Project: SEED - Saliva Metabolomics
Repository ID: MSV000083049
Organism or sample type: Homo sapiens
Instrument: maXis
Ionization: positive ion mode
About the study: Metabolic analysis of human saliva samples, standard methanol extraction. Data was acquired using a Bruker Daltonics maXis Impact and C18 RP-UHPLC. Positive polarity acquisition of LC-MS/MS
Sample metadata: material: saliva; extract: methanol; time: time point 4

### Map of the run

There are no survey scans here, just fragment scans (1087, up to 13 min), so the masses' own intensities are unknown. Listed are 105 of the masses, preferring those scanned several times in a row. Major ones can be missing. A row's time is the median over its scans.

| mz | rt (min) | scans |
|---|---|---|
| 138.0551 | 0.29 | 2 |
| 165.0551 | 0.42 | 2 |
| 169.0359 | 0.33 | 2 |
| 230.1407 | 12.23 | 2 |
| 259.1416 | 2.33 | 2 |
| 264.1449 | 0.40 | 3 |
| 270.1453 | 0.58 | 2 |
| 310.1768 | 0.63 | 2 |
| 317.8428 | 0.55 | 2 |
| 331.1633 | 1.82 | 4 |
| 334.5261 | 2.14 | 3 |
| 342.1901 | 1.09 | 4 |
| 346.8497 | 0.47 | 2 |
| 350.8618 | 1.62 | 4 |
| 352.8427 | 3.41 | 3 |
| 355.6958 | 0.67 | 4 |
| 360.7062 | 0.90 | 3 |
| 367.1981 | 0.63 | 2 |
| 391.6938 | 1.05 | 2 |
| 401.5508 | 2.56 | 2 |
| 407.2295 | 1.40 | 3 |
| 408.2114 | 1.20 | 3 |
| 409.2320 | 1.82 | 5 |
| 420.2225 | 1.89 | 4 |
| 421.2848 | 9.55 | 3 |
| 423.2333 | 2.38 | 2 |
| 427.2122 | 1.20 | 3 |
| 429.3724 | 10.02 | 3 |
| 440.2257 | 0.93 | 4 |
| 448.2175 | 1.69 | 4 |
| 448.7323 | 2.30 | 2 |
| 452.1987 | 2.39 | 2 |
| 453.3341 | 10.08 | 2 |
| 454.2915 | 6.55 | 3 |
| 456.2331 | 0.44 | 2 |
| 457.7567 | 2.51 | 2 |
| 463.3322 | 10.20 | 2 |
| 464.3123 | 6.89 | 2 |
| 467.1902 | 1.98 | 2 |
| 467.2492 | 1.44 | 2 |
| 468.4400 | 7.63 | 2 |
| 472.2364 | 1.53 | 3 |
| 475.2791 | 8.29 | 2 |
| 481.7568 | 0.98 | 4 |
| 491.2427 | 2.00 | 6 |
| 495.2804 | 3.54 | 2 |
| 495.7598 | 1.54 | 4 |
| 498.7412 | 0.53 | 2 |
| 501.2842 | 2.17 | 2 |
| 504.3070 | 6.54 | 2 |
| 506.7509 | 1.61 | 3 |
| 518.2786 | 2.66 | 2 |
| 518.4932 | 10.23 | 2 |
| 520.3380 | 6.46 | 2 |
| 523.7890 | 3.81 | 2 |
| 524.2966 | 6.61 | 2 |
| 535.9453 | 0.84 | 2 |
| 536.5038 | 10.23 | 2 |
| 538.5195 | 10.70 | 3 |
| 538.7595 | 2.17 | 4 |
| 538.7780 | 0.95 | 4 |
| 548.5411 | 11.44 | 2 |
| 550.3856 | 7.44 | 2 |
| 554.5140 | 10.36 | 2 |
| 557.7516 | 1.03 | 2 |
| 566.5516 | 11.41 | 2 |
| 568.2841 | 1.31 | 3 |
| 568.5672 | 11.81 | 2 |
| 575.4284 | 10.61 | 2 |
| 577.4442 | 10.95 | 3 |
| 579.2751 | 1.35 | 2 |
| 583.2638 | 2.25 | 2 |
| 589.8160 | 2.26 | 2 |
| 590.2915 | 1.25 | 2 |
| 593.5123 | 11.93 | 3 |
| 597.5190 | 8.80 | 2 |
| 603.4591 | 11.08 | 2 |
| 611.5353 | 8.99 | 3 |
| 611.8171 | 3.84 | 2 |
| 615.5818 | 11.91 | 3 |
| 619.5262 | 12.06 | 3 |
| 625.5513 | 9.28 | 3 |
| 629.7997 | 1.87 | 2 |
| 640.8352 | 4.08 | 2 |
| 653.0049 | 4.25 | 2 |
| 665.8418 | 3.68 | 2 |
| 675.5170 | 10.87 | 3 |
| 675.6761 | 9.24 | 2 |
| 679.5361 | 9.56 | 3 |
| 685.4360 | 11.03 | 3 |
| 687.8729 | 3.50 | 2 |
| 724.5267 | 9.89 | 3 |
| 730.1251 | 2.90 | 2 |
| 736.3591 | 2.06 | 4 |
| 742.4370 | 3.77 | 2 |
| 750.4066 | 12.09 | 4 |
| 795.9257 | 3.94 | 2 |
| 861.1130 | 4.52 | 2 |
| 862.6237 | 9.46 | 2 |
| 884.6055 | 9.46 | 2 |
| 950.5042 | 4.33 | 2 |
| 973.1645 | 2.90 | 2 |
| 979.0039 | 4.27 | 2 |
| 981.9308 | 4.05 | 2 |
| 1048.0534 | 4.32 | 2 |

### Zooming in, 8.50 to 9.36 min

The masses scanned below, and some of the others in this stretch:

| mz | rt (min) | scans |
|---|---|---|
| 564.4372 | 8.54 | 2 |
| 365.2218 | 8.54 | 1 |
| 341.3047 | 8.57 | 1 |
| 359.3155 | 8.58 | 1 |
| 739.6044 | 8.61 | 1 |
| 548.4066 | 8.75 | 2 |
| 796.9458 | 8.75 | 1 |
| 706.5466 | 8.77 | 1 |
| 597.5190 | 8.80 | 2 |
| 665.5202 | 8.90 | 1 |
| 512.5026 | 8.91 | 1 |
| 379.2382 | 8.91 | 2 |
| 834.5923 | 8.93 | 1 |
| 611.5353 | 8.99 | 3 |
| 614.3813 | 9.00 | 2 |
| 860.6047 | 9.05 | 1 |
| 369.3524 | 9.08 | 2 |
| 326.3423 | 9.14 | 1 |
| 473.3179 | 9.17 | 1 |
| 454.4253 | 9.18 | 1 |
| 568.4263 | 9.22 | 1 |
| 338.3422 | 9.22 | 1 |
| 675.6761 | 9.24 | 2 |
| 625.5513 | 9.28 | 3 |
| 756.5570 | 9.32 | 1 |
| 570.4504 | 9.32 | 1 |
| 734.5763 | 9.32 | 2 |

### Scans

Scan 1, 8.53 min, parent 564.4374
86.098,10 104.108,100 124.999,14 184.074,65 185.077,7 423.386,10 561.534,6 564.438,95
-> A weak lead: LPC O-22:1, C30H62NO6P, [M+H]+.
Annotated peaks:
- m/z 564.438 C30H63NO6P+ precursor
- m/z 423.386 C27H51O3+
- m/z 184.074 C5H15NO4P+
- m/z 124.999 C2H6O4P+
- m/z 104.108 C5H14NO+

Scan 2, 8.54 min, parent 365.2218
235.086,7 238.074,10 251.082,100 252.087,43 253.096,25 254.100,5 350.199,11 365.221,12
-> [M+H]+ of C23H28N2O2; a weak lead is 1-(methylamino)-4-(octylamino)anthracene-9,10-dione, CCCCCCCCNc1ccc(NC)c2c1C(=O)c1ccccc1C2=O or something close to it. Likely class: Anthracenes.
Annotated peaks:
- m/z 365.221 C23H29N2O2+ precursor
- m/z 253.096 C15H13N2O2+
- m/z 251.082 C15H11N2O2+
- m/z 235.086 C15H11N2O+
Possible structures for C23H28N2O2 [M+H]+ (probability):
- 1-(methylamino)-4-(octylamino)anthracene-9,10-dione, CCCCCCCCNc1ccc(NC)c2c1C(=O)c1ccccc1C2=O (0.35)
- 1-(2-ethylhexylamino)-4-(methylamino)anthracene-9,10-dione, CCCCC(CC)CNc1ccc(NC)c2c1C(=O)c1ccccc1C2=O (0.20)
- other (0.45)

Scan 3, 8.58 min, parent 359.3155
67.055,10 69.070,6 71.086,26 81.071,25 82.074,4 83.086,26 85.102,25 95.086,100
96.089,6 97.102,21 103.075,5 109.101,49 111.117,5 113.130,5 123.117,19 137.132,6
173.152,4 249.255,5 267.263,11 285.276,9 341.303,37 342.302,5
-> [M+H]+ of C21H42O4. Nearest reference: MG 18:0; the fit is partial. (monoacylglycerol).
Annotated peaks:
- m/z 341.303 C21H41O3+ (H2O lost)
- m/z 137.132 C10H17+
- m/z 123.117 C9H15+
- m/z 111.117 C8H15+
- m/z 109.101 C8H13+
- m/z 103.075 C5H11O2+
- m/z 97.102 C7H13+
- m/z 95.086 C7H11+
- m/z 85.102 C6H13+
- m/z 83.086 C6H11+
- m/z 81.071 C6H9+
- m/z 71.086 C5H11+
- m/z 69.070 C5H9+
- m/z 67.055 C5H7+

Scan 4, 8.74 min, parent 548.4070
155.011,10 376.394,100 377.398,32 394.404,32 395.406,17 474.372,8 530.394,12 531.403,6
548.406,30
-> Probably LPE O-24:2, C29H58NO6P, as [M+H]+.
Annotated peaks:
- m/z 548.406 C29H59NO6P+ precursor
- m/z 530.394 C29H57NO5P+ (H2O lost)
- m/z 474.372 C26H53NO4P+ (C3H6O2 lost)
- m/z 394.404 C26H52NO+
- m/z 376.394 C26H50N+
- m/z 155.011 C3H8O5P+

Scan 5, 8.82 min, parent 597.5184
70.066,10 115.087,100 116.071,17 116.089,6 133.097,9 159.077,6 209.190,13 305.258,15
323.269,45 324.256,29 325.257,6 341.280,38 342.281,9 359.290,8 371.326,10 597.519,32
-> Ion C35H69N2O5+, likely [M+H]+ of C35H68N2O5; structure open. Likely class: Carboxylic acids and derivatives.
Annotated peaks:
- m/z 597.519 C35H69N2O5+ precursor
- m/z 371.326 C21H43N2O3+
- m/z 359.290 C19H39N2O4+
- m/z 341.280 C19H37N2O3+
- m/z 323.269 C19H35N2O2+
- m/z 305.258 C19H33N2O+
- m/z 209.190 C14H25O+
- m/z 159.077 C6H11N2O3+
- m/z 133.097 C5H13N2O2+
- m/z 116.071 C5H10NO2+
- m/z 115.087 C5H11N2O+
- m/z 70.066 C4H8N+
Possible structures for C35H68N2O5 [M+H]+ (probability):
- CCCCCCCCCCCCCCCC(=O)OC(CCCCCCCCCCC)CC(=O)NC(CCCN)C(=O)O (in silico) (0.19)
- CCCCCCCCCCCCCCCC(=O)OC(CCCCCC)CCCCCCC(=O)NC(CCCN)C(=O)O (0.04)
- CCCCCCCCCCCCCCCC(=O)NCCCC(NC(=O)CC(O)CCCCCCCCCCC)C(=O)O (in silico) (0.03)
- other (0.74)

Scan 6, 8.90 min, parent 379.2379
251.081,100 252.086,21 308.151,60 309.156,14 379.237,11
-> Tentatively 1,4-bis(pentylamino)anthracene-9,10-dione, CCCCCNc1ccc(NCCCCC)c2c1C(=O)c1ccccc1C2=O (C24H30N2O2, [M+H]+). Likely class: Anthracenes.
Annotated peaks:
- m/z 379.237 C24H31N2O2+ precursor
- m/z 251.081 C15H11N2O2+
Possible structures for C24H30N2O2 [M+H]+ (probability):
- 1,4-bis(pentylamino)anthracene-9,10-dione, CCCCCNc1ccc(NCCCCC)c2c1C(=O)c1ccccc1C2=O (0.51)
- 1,4-bis(3-methylbutylamino)anthracene-9,10-dione, CC(C)CCNc1ccc(NCCC(C)C)c2c1C(=O)c1ccccc1C2=O (0.10)
- other (0.39)

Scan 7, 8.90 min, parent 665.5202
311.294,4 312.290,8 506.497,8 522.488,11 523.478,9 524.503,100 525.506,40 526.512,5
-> Ion C35H74N2O7P+, likely [M+H]+ of C35H73N2O7P; structure open. Likely class: Organic phosphoric acids and derivatives.
Annotated peaks:
- m/z 524.503 C33H66NO3+
- m/z 522.488 C33H64NO3+
- m/z 506.497 C33H64NO2+
- m/z 312.290 C19H38NO2+
- m/z 311.294 C20H39O2+

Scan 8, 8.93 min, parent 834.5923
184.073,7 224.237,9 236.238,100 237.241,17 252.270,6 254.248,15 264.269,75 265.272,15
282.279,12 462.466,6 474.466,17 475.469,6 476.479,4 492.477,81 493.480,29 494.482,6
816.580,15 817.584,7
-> Ion C44H84NO13+, likely [M+H]+ of C44H83NO13; structure open. Likely class: Sphingolipids.
Annotated peaks:
- m/z 816.580 C44H82NO12+ (H2O lost)
- m/z 492.477 C32H62NO2+
- m/z 474.466 C32H60NO+
- m/z 462.466 C31H60NO+
- m/z 282.279 C18H36NO+
- m/z 264.269 C18H34N+
- m/z 254.248 C16H32NO+
- m/z 252.270 C17H34N+
- m/z 236.238 C16H30N+
- m/z 224.237 C15H30N+

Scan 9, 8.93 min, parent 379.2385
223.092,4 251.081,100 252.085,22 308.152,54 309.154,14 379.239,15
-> Tentatively 1,4-bis(pentylamino)anthracene-9,10-dione, CCCCCNc1ccc(NCCCCC)c2c1C(=O)c1ccccc1C2=O (C24H30N2O2, [M+H]+). Likely class: Anthracenes.
Annotated peaks:
- m/z 379.239 C24H31N2O2+ precursor
- m/z 251.081 C15H11N2O2+
Possible structures for C24H30N2O2 [M+H]+ (probability):
- 1,4-bis(pentylamino)anthracene-9,10-dione, CCCCCNc1ccc(NCCCCC)c2c1C(=O)c1ccccc1C2=O (0.51)
- 1,4-bis(3-methylbutylamino)anthracene-9,10-dione, CC(C)CCNc1ccc(NCCC(C)C)c2c1C(=O)c1ccccc1C2=O (0.10)
- other (0.39)

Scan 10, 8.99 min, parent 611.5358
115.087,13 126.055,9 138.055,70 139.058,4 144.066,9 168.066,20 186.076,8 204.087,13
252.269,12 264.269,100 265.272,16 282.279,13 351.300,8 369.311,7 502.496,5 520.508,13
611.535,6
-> Tentative composition C36H71N2O5+.
Annotated peaks:
- m/z 611.535 C36H71N2O5+ precursor
- m/z 520.508 C34H66NO2+ (C2H5NO3 lost)
- m/z 502.496 C34H64NO+
- m/z 369.311 C21H41N2O3+
- m/z 351.300 C21H39N2O2+
- m/z 282.279 C18H36NO+
- m/z 264.269 C18H34N+
- m/z 252.269 C17H34N+
- m/z 204.087 C8H14NO5+
- m/z 186.076 C8H12NO4+
- m/z 168.066 C8H10NO3+
- m/z 144.066 C6H10NO3+
- m/z 138.055 C7H8NO2+
- m/z 126.055 C6H8NO2+
- m/z 115.087 C5H11N2O+
Possible structures for C36H70N2O5 [M+H]+ (probability):
- CCCCCCCCCCCCCC(CC(=O)NC(CCCN)C(=O)O)OC(=O)CCCCCCCCCCCC(C)C (in silico) (0.08)
- CC(C)CCCCCCCCCCCC(=O)OC(CCCCCCCCCCC(C)C)CC(=O)NC(CCCN)C(=O)O (in silico) (0.06)
- other (0.86)

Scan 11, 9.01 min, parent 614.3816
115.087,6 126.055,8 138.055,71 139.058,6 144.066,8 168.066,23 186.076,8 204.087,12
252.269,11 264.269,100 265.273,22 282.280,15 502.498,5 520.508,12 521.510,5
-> Low-mass fragments fit 144.066 C6H10NO3+, 115.087 C5H11N2O+.

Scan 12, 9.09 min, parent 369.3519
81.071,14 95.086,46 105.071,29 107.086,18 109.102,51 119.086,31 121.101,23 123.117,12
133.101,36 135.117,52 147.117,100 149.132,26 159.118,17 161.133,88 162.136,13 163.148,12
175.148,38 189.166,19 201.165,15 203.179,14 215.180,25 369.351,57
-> The ion is C27H45+. Likely class: Steroids and steroid derivatives.
Annotated peaks:
- m/z 369.351 C27H45+ precursor
- m/z 215.180 C16H23+
- m/z 203.179 C15H23+
- m/z 201.165 C15H21+
- m/z 189.166 C14H21+
- m/z 175.148 C13H19+
- m/z 163.148 C12H19+
- m/z 161.133 C12H17+
- m/z 159.118 C12H15+
- m/z 149.132 C11H17+
- m/z 147.117 C11H15+
- m/z 135.117 C10H15+
- m/z 133.101 C10H13+
- m/z 123.117 C9H15+
- m/z 121.101 C9H13+
- m/z 119.086 C9H11+
- m/z 109.102 C8H13+
- m/z 107.086 C8H11+
- m/z 105.071 C8H9+
- m/z 95.086 C7H11+
- m/z 81.071 C6H9+

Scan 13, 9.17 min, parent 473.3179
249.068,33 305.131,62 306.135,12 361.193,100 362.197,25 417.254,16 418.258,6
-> Ion C29H46O3P+, likely [M+H]+ of C29H45O3P; structure open. Likely class: Benzene and substituted derivatives.
Annotated peaks:
- m/z 417.254 C25H38O3P+ (C4H8 lost)
- m/z 361.193 C21H30O3P+
- m/z 305.131 C17H22O3P+
- m/z 249.068 C13H14O3P+
Possible structures for C29H45O3P [M+H]+ (probability):
- CC(C)(C)c1ccc(OP(C)(=O)Oc2ccc(C(C)(C)C)cc2C(C)(C)C)c(C(C)(C)C)c1 (0.25)
- bis(2,4-ditert-butylphenyl) methyl phosphite, COP(Oc1ccc(C(C)(C)C)cc1C(C)(C)C)Oc1ccc(C(C)(C)C)cc1C(C)(C)C (0.14)
- Cc1cc(C(C)(C)C)c(OP(O)Oc2ccc(C(C)(C)C)cc2C(C)(C)C)c(C(C)(C)C)c1 (0.11)
- other (0.50)

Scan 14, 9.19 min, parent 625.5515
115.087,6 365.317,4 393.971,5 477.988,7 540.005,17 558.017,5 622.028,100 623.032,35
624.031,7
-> The ion is C37H73N2O5+. Some main peaks are unassigned, so the spectrum may be mixed.

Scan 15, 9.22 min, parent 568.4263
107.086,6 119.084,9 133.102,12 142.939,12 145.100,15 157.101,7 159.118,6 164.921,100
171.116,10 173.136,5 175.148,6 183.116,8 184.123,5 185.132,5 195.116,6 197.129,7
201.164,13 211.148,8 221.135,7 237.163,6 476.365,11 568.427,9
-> Low-mass fragments fit 159.118 C12H15+, 157.101 C12H13+, 133.102 C10H13+, 107.086 C8H11+.

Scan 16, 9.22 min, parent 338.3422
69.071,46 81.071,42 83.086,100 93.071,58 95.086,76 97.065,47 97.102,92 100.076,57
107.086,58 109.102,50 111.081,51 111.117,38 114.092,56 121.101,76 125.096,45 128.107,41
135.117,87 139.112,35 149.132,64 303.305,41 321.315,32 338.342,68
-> The ion is C22H44NO+. Likely class: Fatty Acyls.
Annotated peaks:
- m/z 338.342 C22H44NO+ precursor
- m/z 321.315 C22H41O+ (NH3 lost)
- m/z 303.305 C22H39+ (H2O + NH3 lost)
- m/z 149.132 C11H17+
- m/z 139.112 C9H15O+
- m/z 135.117 C10H15+
- m/z 128.107 C7H14NO+
- m/z 125.096 C8H13O+
- m/z 121.101 C9H13+
- m/z 114.092 C6H12NO+
- m/z 111.117 C8H15+
- m/z 111.081 C7H11O+
- m/z 109.102 C8H13+
- m/z 107.086 C8H11+
- m/z 100.076 C5H10NO+
- m/z 97.102 C7H13+
- m/z 97.065 C6H9O+
- m/z 95.086 C7H11+
- m/z 93.071 C7H9+
- m/z 83.086 C6H11+
- m/z 81.071 C6H9+
- m/z 69.071 C5H9+

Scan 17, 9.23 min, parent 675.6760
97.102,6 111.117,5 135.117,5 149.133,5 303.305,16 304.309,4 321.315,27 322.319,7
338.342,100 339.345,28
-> The ion is C44H87N2O2+. Likely class: Fatty Acyls.
Annotated peaks:
- m/z 338.342 C22H44NO+
- m/z 321.315 C22H41O+
- m/z 303.305 C22H39+
- m/z 149.133 C11H17+
- m/z 135.117 C10H15+
- m/z 111.117 C8H15+
- m/z 97.102 C7H13+

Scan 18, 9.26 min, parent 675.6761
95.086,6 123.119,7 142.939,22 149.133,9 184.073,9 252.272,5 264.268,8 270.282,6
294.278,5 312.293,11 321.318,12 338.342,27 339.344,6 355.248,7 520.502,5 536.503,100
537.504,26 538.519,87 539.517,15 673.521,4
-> The ion is C44H87N2O2+. A better scan would help confirm this. Some main peaks are unassigned, so the spectrum may be mixed.

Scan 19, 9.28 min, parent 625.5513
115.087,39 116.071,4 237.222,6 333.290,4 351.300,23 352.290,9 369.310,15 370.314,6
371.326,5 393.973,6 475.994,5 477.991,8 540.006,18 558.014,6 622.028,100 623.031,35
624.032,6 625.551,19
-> The ion is C37H73N2O5+. Some main peaks are unassigned, so the spectrum may be mixed.

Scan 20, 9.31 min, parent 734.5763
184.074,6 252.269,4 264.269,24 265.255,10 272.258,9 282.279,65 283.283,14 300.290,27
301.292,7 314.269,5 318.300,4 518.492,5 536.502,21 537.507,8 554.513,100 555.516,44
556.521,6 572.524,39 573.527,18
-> Ion C40H80NO10+, likely [M+H]+ of C40H79NO10; structure open. Likely class: Sphingolipids.
Annotated peaks:
- m/z 572.524 C34H70NO5+
- m/z 554.513 C34H68NO4+
- m/z 536.502 C34H66NO3+
- m/z 318.300 C18H40NO3+
- m/z 314.269 C18H36NO3+
- m/z 300.290 C18H38NO2+
- m/z 282.279 C18H36NO+
- m/z 272.258 C16H34NO2+
- m/z 265.255 C18H33O+
- m/z 264.269 C18H34N+
- m/z 252.269 C17H34N+

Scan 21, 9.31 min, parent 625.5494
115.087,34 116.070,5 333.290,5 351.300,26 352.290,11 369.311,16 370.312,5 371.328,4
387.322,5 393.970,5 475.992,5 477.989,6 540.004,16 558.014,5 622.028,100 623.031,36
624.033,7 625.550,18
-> The ion is C37H73N2O5+. Some main peaks are unassigned, so the spectrum may be mixed.

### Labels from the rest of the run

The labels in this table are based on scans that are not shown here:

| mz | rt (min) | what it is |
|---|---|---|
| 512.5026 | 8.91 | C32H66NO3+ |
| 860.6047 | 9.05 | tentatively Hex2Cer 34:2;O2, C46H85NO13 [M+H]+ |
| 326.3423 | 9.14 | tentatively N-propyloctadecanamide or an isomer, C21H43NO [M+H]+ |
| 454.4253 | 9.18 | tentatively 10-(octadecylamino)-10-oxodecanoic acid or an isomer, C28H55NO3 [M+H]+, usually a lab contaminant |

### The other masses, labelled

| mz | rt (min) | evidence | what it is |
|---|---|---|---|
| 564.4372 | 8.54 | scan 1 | tentatively LPC O-22:1, C30H62NO6P [M+H]+ |
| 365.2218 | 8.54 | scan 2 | tentatively 1-(methylamino)-4-(octylamino)anthracene-9,10-dione or an isomer, C23H28N2O2 [M+H]+, usually a lab contaminant |
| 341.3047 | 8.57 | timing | probably [M+H-H2O]+ of the molecule that gives 359.3155 (tentatively MG 18:0 or an isomer) |
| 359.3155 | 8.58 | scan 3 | tentatively MG 18:0 or an isomer, C21H42O4 [M+H]+ |
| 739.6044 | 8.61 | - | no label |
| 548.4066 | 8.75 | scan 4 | likely LPE O-24:2, C29H58NO6P [M+H]+ |
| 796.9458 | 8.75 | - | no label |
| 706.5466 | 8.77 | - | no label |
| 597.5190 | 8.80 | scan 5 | probably C35H68N2O5 [M+H]+ |
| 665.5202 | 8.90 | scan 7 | probably C35H73N2O7P [M+H]+ |
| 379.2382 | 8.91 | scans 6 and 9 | tentatively 1,4-bis(pentylamino)anthracene-9,10-dione, C24H30N2O2 [M+H]+, usually a lab contaminant |
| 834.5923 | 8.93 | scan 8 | probably C44H83NO13 [M+H]+ |
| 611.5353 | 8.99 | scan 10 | tentatively C36H71N2O5+ |
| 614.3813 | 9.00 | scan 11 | no label |
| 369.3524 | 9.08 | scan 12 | C27H45+ |
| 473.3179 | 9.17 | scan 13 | probably C29H45O3P [M+H]+ |
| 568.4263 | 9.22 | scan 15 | no label |
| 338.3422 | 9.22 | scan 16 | C22H44NO+ |
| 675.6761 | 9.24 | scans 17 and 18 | C44H87N2O2+ |
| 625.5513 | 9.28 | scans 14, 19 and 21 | probably C37H73N2O5+ (the spectrum may be mixed) |
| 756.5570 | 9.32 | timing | probably [M+Na]+ of the molecule that gives 734.5763 (C40H79NO10) |
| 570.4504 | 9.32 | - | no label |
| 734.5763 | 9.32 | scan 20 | probably C40H79NO10 [M+H]+ |

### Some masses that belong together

- At 8.58 min, 2 masses probably come from one molecule, tentatively MG 18:0 or an isomer (C21H42O4): 359.3155 [M+H]+ and 341.3047 [M+H-H2O]+.
- At 9.32 min, 2 masses probably come from one molecule, C40H79NO10: 734.5763 [M+H]+ and 756.5570 [M+Na]+.